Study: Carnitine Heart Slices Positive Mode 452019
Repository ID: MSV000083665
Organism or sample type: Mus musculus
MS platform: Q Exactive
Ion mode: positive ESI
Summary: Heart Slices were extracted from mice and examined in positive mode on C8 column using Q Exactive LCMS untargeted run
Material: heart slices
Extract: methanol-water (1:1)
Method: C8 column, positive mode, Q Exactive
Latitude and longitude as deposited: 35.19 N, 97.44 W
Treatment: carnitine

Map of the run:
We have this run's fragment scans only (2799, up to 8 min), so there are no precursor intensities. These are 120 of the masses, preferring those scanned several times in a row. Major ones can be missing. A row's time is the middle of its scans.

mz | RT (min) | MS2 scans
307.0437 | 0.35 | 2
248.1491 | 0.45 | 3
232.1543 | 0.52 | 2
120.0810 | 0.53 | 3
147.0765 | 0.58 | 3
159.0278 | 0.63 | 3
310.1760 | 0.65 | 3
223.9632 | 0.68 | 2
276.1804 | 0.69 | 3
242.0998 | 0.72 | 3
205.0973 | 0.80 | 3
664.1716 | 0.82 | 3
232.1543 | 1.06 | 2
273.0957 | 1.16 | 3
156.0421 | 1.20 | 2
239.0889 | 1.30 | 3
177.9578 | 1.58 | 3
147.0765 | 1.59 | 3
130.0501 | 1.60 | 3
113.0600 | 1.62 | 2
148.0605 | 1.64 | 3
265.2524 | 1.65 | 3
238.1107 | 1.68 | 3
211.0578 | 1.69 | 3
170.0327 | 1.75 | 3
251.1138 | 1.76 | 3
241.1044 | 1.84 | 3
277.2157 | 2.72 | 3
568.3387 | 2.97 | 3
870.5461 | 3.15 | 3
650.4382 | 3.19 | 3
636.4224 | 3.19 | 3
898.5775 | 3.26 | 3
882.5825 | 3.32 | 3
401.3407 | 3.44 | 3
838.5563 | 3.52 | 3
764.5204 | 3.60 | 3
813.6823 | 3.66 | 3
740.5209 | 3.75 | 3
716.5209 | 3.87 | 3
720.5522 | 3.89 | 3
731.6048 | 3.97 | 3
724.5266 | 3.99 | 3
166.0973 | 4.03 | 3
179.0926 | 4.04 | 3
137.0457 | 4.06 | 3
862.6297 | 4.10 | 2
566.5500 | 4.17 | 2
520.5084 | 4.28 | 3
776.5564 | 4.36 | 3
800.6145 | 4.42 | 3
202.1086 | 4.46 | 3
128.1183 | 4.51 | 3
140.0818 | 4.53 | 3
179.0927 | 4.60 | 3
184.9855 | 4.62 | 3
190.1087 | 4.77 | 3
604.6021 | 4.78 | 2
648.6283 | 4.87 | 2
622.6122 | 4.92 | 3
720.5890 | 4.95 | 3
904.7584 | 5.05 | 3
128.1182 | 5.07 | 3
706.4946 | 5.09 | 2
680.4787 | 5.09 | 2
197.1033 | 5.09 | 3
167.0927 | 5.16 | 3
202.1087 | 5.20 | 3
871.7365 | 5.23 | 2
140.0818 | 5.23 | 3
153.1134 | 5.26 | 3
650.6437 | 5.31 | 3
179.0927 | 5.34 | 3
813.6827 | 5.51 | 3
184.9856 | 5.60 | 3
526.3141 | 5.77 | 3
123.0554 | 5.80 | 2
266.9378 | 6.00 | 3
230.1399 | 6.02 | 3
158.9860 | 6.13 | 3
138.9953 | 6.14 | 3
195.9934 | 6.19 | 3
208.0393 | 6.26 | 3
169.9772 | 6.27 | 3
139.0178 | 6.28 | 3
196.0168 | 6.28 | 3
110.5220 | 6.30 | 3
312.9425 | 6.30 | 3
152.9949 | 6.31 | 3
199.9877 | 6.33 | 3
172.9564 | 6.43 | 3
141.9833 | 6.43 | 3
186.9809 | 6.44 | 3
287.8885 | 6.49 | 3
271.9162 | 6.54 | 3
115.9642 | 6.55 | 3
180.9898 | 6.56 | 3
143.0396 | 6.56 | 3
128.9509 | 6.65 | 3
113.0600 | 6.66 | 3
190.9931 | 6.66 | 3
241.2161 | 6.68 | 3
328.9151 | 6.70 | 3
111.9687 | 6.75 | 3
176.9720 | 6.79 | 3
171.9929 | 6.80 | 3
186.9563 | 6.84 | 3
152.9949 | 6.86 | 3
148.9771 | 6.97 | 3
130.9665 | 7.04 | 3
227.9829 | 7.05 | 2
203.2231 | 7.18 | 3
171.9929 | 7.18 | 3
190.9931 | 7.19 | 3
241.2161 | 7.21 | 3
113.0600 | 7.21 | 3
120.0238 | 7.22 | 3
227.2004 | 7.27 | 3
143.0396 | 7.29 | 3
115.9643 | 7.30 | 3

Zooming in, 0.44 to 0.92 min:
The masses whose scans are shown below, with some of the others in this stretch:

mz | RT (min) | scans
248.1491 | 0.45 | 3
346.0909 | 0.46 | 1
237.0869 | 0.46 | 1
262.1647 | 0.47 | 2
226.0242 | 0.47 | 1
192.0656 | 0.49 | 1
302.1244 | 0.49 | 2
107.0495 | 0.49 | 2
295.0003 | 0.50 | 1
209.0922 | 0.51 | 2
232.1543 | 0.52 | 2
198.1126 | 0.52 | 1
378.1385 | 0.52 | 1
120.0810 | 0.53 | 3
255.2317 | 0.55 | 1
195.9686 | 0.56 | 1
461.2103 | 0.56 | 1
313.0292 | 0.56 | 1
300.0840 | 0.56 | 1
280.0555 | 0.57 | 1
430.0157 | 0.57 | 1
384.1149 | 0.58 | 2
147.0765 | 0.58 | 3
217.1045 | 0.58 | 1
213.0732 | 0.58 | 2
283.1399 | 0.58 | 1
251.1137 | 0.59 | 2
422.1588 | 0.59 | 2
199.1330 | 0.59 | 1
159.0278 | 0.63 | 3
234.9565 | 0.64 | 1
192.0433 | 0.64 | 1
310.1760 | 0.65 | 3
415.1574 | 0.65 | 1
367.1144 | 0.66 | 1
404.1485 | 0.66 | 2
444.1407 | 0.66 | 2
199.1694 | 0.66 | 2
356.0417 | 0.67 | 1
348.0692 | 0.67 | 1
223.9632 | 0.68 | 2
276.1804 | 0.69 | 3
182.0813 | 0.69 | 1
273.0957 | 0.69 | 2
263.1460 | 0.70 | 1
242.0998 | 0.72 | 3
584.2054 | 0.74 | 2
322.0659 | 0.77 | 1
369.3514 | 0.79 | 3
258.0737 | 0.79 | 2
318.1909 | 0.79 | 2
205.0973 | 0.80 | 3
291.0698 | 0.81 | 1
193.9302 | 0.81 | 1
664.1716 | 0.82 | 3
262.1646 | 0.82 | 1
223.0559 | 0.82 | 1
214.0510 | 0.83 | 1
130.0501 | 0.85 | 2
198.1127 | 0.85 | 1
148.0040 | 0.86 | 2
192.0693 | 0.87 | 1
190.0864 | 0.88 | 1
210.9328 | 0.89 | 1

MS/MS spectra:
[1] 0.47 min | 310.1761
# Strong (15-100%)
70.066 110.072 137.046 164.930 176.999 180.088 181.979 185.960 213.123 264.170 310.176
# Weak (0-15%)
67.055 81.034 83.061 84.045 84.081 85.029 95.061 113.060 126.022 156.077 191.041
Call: [M+H]+ of C15H23N3O4; a weak lead is Pro-Pro-Pro, O=C(O)C1CCCN1C(=O)C1CCCN1C(=O)C1CCCN1 or something close to it.

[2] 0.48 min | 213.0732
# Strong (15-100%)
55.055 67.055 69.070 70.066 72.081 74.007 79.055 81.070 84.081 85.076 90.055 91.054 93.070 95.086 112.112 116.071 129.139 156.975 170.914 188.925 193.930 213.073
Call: Small ions: 90.055 C3H8NO2+, 81.070 C6H9+, 69.070 C5H9+, 67.055 C5H7+, 55.055 C4H7+.

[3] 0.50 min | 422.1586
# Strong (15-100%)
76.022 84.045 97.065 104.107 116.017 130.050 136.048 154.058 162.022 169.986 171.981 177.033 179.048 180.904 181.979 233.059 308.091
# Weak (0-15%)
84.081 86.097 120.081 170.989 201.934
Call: Ion C16H28N3O8S+, likely [M+H]+ of C16H27N3O8S; structure open.
Candidates for C16H27N3O8S [M+H]+, with the chance of each: CCC(O)C(CC=O)SCC(NC(=O)CCC(N)C(=O)O)C(=O)NCC(=O)O (in silico) (13%); not listed (87%)
Peak formulas, by exact mass: m/z 76.022 C2H6NS+; m/z 84.045 C4H6NO+; m/z 84.081 C5H10N+; m/z 86.097 C5H12N+; m/z 97.065 C6H9O+; m/z 104.107 C5H14NO+; m/z 116.017 C4H6NOS+; m/z 120.081 C8H10N+; m/z 130.050 C5H8NO3+; m/z 171.981 C4H2N3O3S+; m/z 179.048 C5H11N2O3S+

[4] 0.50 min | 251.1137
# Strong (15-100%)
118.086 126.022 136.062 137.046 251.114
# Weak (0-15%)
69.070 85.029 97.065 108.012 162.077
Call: Best ion formula, uncertain: C11H15N4O3+.
Candidates for C11H14N4O3 [M+H]+, with the chance of each: Aristeromycin M, CC1CC(n2cnc3c(=O)[nH]cnc32)C(O)C1O (10%); O=c1[nH]cnc2c1ncn2C1CC(CO)C1CO (3%); not listed (87%)
Peak formulas, by exact mass: m/z 69.070 C5H9+; m/z 85.029 C4H5O2+; m/z 97.065 C6H9O+; m/z 118.086 C5H12NO2+; m/z 137.046 C5H5N4O+; m/z 251.114 C11H15N4O3+ precursor

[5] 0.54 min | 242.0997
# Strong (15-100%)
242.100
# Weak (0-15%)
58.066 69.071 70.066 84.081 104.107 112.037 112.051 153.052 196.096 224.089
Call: [M+Na]+ of C9H17NO5; best candidate, uncertain: pantothenic acid, CC(C)(CO)C(O)C(=O)NCCC(=O)O.
Candidates for C9H17NO5 [M+Na]+, with the chance of each: pantothenic acid, CC(C)(CO)C(O)C(=O)NCCC(=O)O (61%); not listed (39%)
Peak formulas, by exact mass: m/z 58.066 C3H8N+; m/z 69.071 C5H9+; m/z 70.066 C4H8N+; m/z 84.081 C5H10N+; m/z 104.107 C5H14NO+; m/z 112.037 C3H7NNaO2+; m/z 153.052 C6H10NaO3+ loss of C3H7NO2; m/z 196.096 C8H15NNaO3+ loss of CH2O2; m/z 242.100 C9H17NNaO5+ precursor

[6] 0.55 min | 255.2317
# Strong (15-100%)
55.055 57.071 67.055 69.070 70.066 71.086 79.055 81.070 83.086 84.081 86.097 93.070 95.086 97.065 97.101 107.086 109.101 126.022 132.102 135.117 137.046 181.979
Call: Small ions: 109.101 C8H13+, 97.101 C7H13+, 97.065 C6H9O+, 95.086 C7H11+, 83.086 C6H11+, 81.070 C6H9+, 71.086 C5H11+, 69.070 C5H9+, 67.055 C5H7+, 57.071 C4H9+, 55.055 C4H7+.

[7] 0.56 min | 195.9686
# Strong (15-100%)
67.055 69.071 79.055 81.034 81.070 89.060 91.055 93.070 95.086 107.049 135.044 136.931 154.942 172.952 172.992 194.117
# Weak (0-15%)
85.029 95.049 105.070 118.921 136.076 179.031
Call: Reads as metal adduct ion.

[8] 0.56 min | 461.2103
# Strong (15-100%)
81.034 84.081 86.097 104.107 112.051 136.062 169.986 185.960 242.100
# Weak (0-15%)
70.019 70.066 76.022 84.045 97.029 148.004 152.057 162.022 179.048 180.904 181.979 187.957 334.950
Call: Small ions: 112.051 C4H6N3O+, 104.107 C5H14NO+, 97.029 C5H5O2+, 86.097 C5H12N+, 84.081 C5H10N+, 84.045 C4H6NO+, 81.034 C5H5O+, 70.066 C4H8N+.

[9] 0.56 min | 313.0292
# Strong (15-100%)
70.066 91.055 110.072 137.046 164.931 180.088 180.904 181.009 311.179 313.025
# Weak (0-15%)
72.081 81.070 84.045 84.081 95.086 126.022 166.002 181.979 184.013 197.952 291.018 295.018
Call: Small ions: 110.072 C5H8N3+, 95.086 C7H11+, 91.055 C7H7+, 84.081 C5H10N+, 84.045 C4H6NO+, 81.070 C6H9+, 72.081 C4H10N+, 70.066 C4H8N+.

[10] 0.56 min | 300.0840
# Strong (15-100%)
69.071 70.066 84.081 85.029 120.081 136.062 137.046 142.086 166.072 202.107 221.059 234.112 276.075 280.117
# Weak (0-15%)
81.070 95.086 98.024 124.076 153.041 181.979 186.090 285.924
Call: [M+H]+ of C9H18NO8P; best candidate, uncertain: Phosphopantothenic acid, CC(C)(COP(=O)(O)O)C(O)C(=O)NCCC(=O)O.
Candidates for C9H18NO8P [M+H]+, with the chance of each: Phosphopantothenic acid, CC(C)(COP(=O)(O)O)C(O)C(=O)NCCC(=O)O (70%); CC(C)(CO)C(O)C(=O)NCCC(=O)OP(=O)(O)O (4%); not listed (26%)
Peak formulas, by exact mass: m/z 69.071 C5H9+; m/z 70.066 C4H8N+; m/z 81.070 C6H9+; m/z 84.081 C5H10N+; m/z 85.029 C4H5O2+; m/z 95.086 C7H11+; m/z 98.024 C4H4NO2+; m/z 120.081 C8H10N+; m/z 124.076 C7H10NO+; m/z 136.062 C4H10NO4+; m/z 142.086 C7H12NO2+; m/z 186.090 C5H17NO4P+; m/z 202.107 C9H16NO4+ loss of H3PO4; m/z 221.059 C8H14O5P+ loss of CH5NO3

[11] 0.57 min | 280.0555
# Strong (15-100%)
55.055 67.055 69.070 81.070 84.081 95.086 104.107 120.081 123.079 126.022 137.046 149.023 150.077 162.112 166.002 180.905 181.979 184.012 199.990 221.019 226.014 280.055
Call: Small ions: 69.070 C5H9+, 67.055 C5H7+, 55.055 C4H7+.

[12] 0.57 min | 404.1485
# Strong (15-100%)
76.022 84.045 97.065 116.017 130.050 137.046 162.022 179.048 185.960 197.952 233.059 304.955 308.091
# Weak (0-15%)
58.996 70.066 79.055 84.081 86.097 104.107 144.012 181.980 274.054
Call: Comes out with scan 3, and together they fit one molecule, C16H27N3O8S, as [M+H]+ there and [M+H-H2O]+ here. That would make the ion C16H26N3O7S+.
Peak formulas, by exact mass: m/z 58.996 C2H3S+; m/z 70.066 C4H8N+; m/z 76.022 C2H6NS+; m/z 79.055 C6H7+; m/z 84.045 C4H6NO+; m/z 84.081 C5H10N+; m/z 86.097 C5H12N+; m/z 97.065 C6H9O+; m/z 104.107 C5H14NO+; m/z 116.017 C4H6NOS+; m/z 130.050 C5H8NO3+; m/z 137.046 C4H9O5+; m/z 144.012 C5H6NO2S+; m/z 233.059 C8H13N2O4S+; m/z 274.054 C14H12NO3S+; m/z 308.091 C10H18N3O6S+ loss of C6H8O

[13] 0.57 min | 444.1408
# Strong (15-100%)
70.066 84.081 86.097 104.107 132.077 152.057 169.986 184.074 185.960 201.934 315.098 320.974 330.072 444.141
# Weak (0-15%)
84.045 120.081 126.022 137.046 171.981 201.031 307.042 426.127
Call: Comes out with scan 3, and together they fit one molecule, C16H27N3O8S, as [M+H]+ there and [M+Na]+ here. From this scan alone: Small ions: 137.046 C5H5N4O+, 120.081 C8H10N+, 104.107 C5H14NO+, 86.097 C5H12N+, 84.081 C5H10N+, 84.045 C4H6NO+, 70.066 C4H8N+.

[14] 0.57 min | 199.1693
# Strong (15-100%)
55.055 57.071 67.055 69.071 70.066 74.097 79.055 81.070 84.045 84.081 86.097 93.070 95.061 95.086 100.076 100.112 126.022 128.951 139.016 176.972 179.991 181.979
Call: Small ions: 95.086 C7H11+, 81.070 C6H9+, 69.071 C5H9+, 67.055 C5H7+, 57.071 C4H9+, 55.055 C4H7+.

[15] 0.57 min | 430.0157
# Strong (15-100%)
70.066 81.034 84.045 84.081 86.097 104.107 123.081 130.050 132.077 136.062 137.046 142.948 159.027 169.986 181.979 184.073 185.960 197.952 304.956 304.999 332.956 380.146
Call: Small ions: 130.050 C5H8NO3+, 123.081 C8H11O+, 104.107 C5H14NO+, 86.097 C5H12N+, 84.081 C5H10N+, 84.045 C4H6NO+, 81.034 C5H5O+, 70.066 C4H8N+.

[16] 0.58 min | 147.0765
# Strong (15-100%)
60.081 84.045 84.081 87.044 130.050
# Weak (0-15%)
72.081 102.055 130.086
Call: [M+H]+ of C5H10N2O3, probably Glutamine, NC(=O)CCC(N)C(=O)O.
Candidates for C5H10N2O3 [M+H]+, with the chance of each: Glutamine, NC(=O)CCC(N)C(=O)O (87%); not listed (13%)
Peak formulas, by exact mass: m/z 60.081 C3H10N+ loss of C2HNO3; m/z 72.081 C4H10N+ loss of CHNO3; m/z 84.045 C4H6NO+ loss of CH5NO2; m/z 87.044 C4H7O2+ loss of CH4N2O; m/z 102.055 C4H8NO2+ loss of CH3NO; m/z 130.050 C5H8NO3+ loss of NH3

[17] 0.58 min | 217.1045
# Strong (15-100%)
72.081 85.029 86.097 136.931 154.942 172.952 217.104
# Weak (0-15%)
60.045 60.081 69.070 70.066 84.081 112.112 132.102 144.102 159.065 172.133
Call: Small ions: 112.112 C7H14N+, 86.097 C5H12N+, 84.081 C5H10N+.

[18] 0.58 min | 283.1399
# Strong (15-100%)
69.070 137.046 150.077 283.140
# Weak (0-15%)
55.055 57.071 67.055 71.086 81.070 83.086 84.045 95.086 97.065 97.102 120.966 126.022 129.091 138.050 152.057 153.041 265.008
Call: Best ion formula, uncertain: C12H19N4O4+. The call may need more than this one scan.
Peak formulas, by exact mass: m/z 55.055 C4H7+; m/z 57.071 C4H9+; m/z 67.055 C5H7+; m/z 69.070 C5H9+; m/z 71.086 C5H11+; m/z 81.070 C6H9+; m/z 83.086 C6H11+; m/z 84.045 C4H6NO+; m/z 95.086 C7H11+; m/z 97.065 C6H9O+; m/z 97.102 C7H13+; m/z 129.091 C7H13O2+; m/z 137.046 C5H5N4O+; m/z 150.077 C5H12NO4+; m/z 153.041 C5H5N4O2+; m/z 283.140 C12H19N4O4+ precursor

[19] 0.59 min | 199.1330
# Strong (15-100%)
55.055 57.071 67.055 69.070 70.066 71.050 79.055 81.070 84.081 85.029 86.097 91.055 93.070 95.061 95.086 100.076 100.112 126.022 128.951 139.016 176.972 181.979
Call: Small ions: 95.086 C7H11+, 93.070 C7H9+, 85.029 C4H5O2+, 81.070 C6H9+, 79.055 C6H7+, 71.050 C4H7O+, 69.070 C5H9+, 67.055 C5H7+, 57.071 C4H9+, 55.055 C4H7+.

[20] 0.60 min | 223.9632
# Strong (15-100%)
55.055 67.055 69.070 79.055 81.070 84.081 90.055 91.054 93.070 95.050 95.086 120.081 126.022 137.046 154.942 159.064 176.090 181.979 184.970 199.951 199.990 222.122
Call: Unassigned.

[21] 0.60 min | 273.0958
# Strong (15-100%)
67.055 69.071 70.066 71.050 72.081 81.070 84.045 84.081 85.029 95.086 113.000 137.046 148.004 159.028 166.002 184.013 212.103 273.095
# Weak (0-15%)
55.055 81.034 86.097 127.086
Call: Small ions: 95.086 C7H11+, 86.097 C5H12N+, 85.029 C4H5O2+, 84.081 C5H10N+, 84.045 C4H6NO+, 81.070 C6H9+, 81.034 C5H5O+, 72.081 C4H10N+, 71.050 C4H7O+, 70.066 C4H8N+, 69.071 C5H9+, 67.055 C5H7+.

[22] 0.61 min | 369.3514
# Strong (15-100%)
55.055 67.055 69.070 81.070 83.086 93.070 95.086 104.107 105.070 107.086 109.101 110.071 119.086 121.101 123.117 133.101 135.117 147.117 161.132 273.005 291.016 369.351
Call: Small ions: 161.132 C12H17+, 147.117 C11H15+, 135.117 C10H15+, 133.101 C10H13+, 123.117 C9H15+, 121.101 C9H13+, 119.086 C9H11+, 110.071 C5H8N3+, 109.101 C8H13+, 107.086 C8H11+, 105.070 C8H9+, 104.107 C5H14NO+, 95.086 C7H11+, 93.070 C7H9+, 83.086 C6H11+, 81.070 C6H9+, 69.070 C5H9+, 67.055 C5H7+, 55.055 C4H7+.

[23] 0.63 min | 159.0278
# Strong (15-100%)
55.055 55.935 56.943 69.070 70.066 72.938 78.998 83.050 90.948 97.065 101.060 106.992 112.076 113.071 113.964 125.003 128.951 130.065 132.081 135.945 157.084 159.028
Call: Reads as inorganic or metal-containing ion. This scan alone may not settle the call.

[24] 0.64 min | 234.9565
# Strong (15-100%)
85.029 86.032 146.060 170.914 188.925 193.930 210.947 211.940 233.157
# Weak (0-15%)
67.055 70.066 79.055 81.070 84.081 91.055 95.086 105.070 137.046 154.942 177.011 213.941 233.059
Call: Reads as inorganic or metal-containing ion.

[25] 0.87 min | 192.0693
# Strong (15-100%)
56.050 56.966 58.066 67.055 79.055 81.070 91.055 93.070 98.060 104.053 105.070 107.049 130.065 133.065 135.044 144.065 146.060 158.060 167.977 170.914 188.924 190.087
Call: Best ion formula, uncertain: C7H14NO3S+. The call may need more than this one scan. Some main peaks are unassigned, so the spectrum may be mixed.

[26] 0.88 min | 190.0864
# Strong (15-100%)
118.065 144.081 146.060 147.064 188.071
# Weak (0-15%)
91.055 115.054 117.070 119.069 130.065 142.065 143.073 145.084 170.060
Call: Ion C11H12NO2+, likely [M+H]+ of C11H11NO2; structure open.
Candidates for C11H11NO2 [M+H]+, with the chance of each: Indole-3-propionic acid, O=C(O)CCc1c[nH]c2ccccc12 (8%); 2-hydroxy-3-(1H-indol-3-yl)propanal, O=CC(O)Cc1c[nH]c2ccccc12 (7%); 1-(1H-indol-3-yl)ethyl formate, CC(OC=O)c1c[nH]c2ccccc12 (3%); not listed (82%)
Peak formulas, by exact mass: m/z 91.055 C7H7+ loss of C4H5NO2; m/z 115.054 C9H7+ loss of C2H5NO2; m/z 117.070 C9H9+ loss of C2H3NO2; m/z 118.065 C8H8N+ loss of C3H4O2; m/z 130.065 C9H8N+ loss of C2H4O2; m/z 142.065 C10H8N+ loss of CH4O2; m/z 143.073 C10H9N+•; m/z 144.081 C10H10N+ loss of CH2O2; m/z 146.060 C9H8NO+ loss of C2H4O

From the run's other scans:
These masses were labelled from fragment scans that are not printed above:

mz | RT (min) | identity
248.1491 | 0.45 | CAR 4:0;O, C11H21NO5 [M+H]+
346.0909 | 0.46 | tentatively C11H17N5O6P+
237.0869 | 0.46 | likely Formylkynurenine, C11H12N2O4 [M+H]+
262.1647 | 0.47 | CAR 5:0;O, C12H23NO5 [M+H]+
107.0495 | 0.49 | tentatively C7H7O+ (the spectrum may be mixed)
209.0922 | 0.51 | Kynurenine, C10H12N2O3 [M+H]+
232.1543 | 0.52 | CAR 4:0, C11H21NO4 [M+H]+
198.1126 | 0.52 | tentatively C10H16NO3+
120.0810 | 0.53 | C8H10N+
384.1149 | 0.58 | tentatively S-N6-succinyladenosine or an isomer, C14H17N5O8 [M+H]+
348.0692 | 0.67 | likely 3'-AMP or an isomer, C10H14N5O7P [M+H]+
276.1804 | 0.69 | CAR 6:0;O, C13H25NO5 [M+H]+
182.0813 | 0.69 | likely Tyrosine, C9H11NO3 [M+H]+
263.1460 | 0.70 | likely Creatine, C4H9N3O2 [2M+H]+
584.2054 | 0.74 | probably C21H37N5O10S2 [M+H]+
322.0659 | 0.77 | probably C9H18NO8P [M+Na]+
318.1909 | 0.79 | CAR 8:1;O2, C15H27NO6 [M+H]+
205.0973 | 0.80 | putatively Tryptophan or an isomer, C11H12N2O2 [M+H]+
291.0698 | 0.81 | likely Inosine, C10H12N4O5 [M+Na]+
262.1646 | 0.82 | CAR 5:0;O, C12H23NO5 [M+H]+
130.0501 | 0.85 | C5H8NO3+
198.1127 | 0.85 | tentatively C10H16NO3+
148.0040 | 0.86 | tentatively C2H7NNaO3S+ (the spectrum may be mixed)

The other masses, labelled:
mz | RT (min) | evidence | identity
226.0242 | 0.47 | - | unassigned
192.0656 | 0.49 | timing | probably [M+H-NH3]+ of the molecule that gives 209.0922 (Kynurenine)
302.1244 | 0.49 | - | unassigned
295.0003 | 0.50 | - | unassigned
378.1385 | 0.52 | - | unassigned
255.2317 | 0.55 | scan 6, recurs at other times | unassigned (perhaps background, or a peak's tail)
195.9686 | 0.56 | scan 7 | probably a metal adduct ion
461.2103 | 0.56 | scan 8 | unassigned
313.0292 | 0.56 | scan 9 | unassigned
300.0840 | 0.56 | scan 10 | tentatively Phosphopantothenic acid, C9H18NO8P [M+H]+
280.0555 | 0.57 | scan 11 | unassigned
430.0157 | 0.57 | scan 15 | unassigned
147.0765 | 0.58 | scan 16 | likely Glutamine, C5H10N2O3 [M+H]+
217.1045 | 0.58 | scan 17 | unassigned
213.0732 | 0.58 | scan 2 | unassigned
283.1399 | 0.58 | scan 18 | tentatively C12H19N4O4+
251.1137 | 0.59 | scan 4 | tentatively C11H15N4O3+
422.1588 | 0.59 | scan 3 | probably C16H27N3O8S [M+H]+
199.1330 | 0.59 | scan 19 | unassigned
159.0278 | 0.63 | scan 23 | probably an inorganic or metal-containing ion
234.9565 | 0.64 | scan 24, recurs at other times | probably an inorganic or metal-containing ion (perhaps background, or a peak's tail)
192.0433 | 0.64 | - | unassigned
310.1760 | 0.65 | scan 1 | tentatively Pro-Pro-Pro or an isomer, C15H23N3O4 [M+H]+
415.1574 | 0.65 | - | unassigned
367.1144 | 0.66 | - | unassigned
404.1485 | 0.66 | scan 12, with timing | probably [M+H-H2O]+ of the molecule that gives 422.1588 (C16H27N3O8S)
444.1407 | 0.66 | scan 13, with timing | probably [M+Na]+ of the molecule that gives 422.1588 (C16H27N3O8S)
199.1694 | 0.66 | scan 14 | unassigned
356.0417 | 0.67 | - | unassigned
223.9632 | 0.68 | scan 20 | unassigned
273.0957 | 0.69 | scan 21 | unassigned
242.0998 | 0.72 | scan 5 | tentatively pantothenic acid, C9H17NO5 [M+Na]+
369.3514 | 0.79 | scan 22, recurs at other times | unassigned (perhaps background, or a peak's tail)
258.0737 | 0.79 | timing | probably [M+K]+ of the molecule that gives 242.0998 (tentatively pantothenic acid)
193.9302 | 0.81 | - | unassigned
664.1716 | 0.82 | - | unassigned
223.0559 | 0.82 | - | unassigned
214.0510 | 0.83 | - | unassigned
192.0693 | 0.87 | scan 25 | tentatively C7H14NO3S+ (the spectrum may be mixed)
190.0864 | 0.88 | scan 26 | probably C11H11NO2 [M+H]+
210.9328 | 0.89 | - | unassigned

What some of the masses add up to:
- At 0.51 min, 2 masses probably come from one molecule, Kynurenine (C10H12N2O3): 209.0922 [M+H]+ and 192.0656 [M+H-NH3]+.
- At 0.59 min, 3 masses probably come from one molecule, C16H27N3O8S: 422.1588 [M+H]+, 444.1407 [M+Na]+ and 404.1485 [M+H-H2O]+.
- At 0.72 min, 2 masses probably come from one molecule, tentatively pantothenic acid (C9H17NO5): 242.0998 [M+Na]+ and 258.0737 [M+K]+.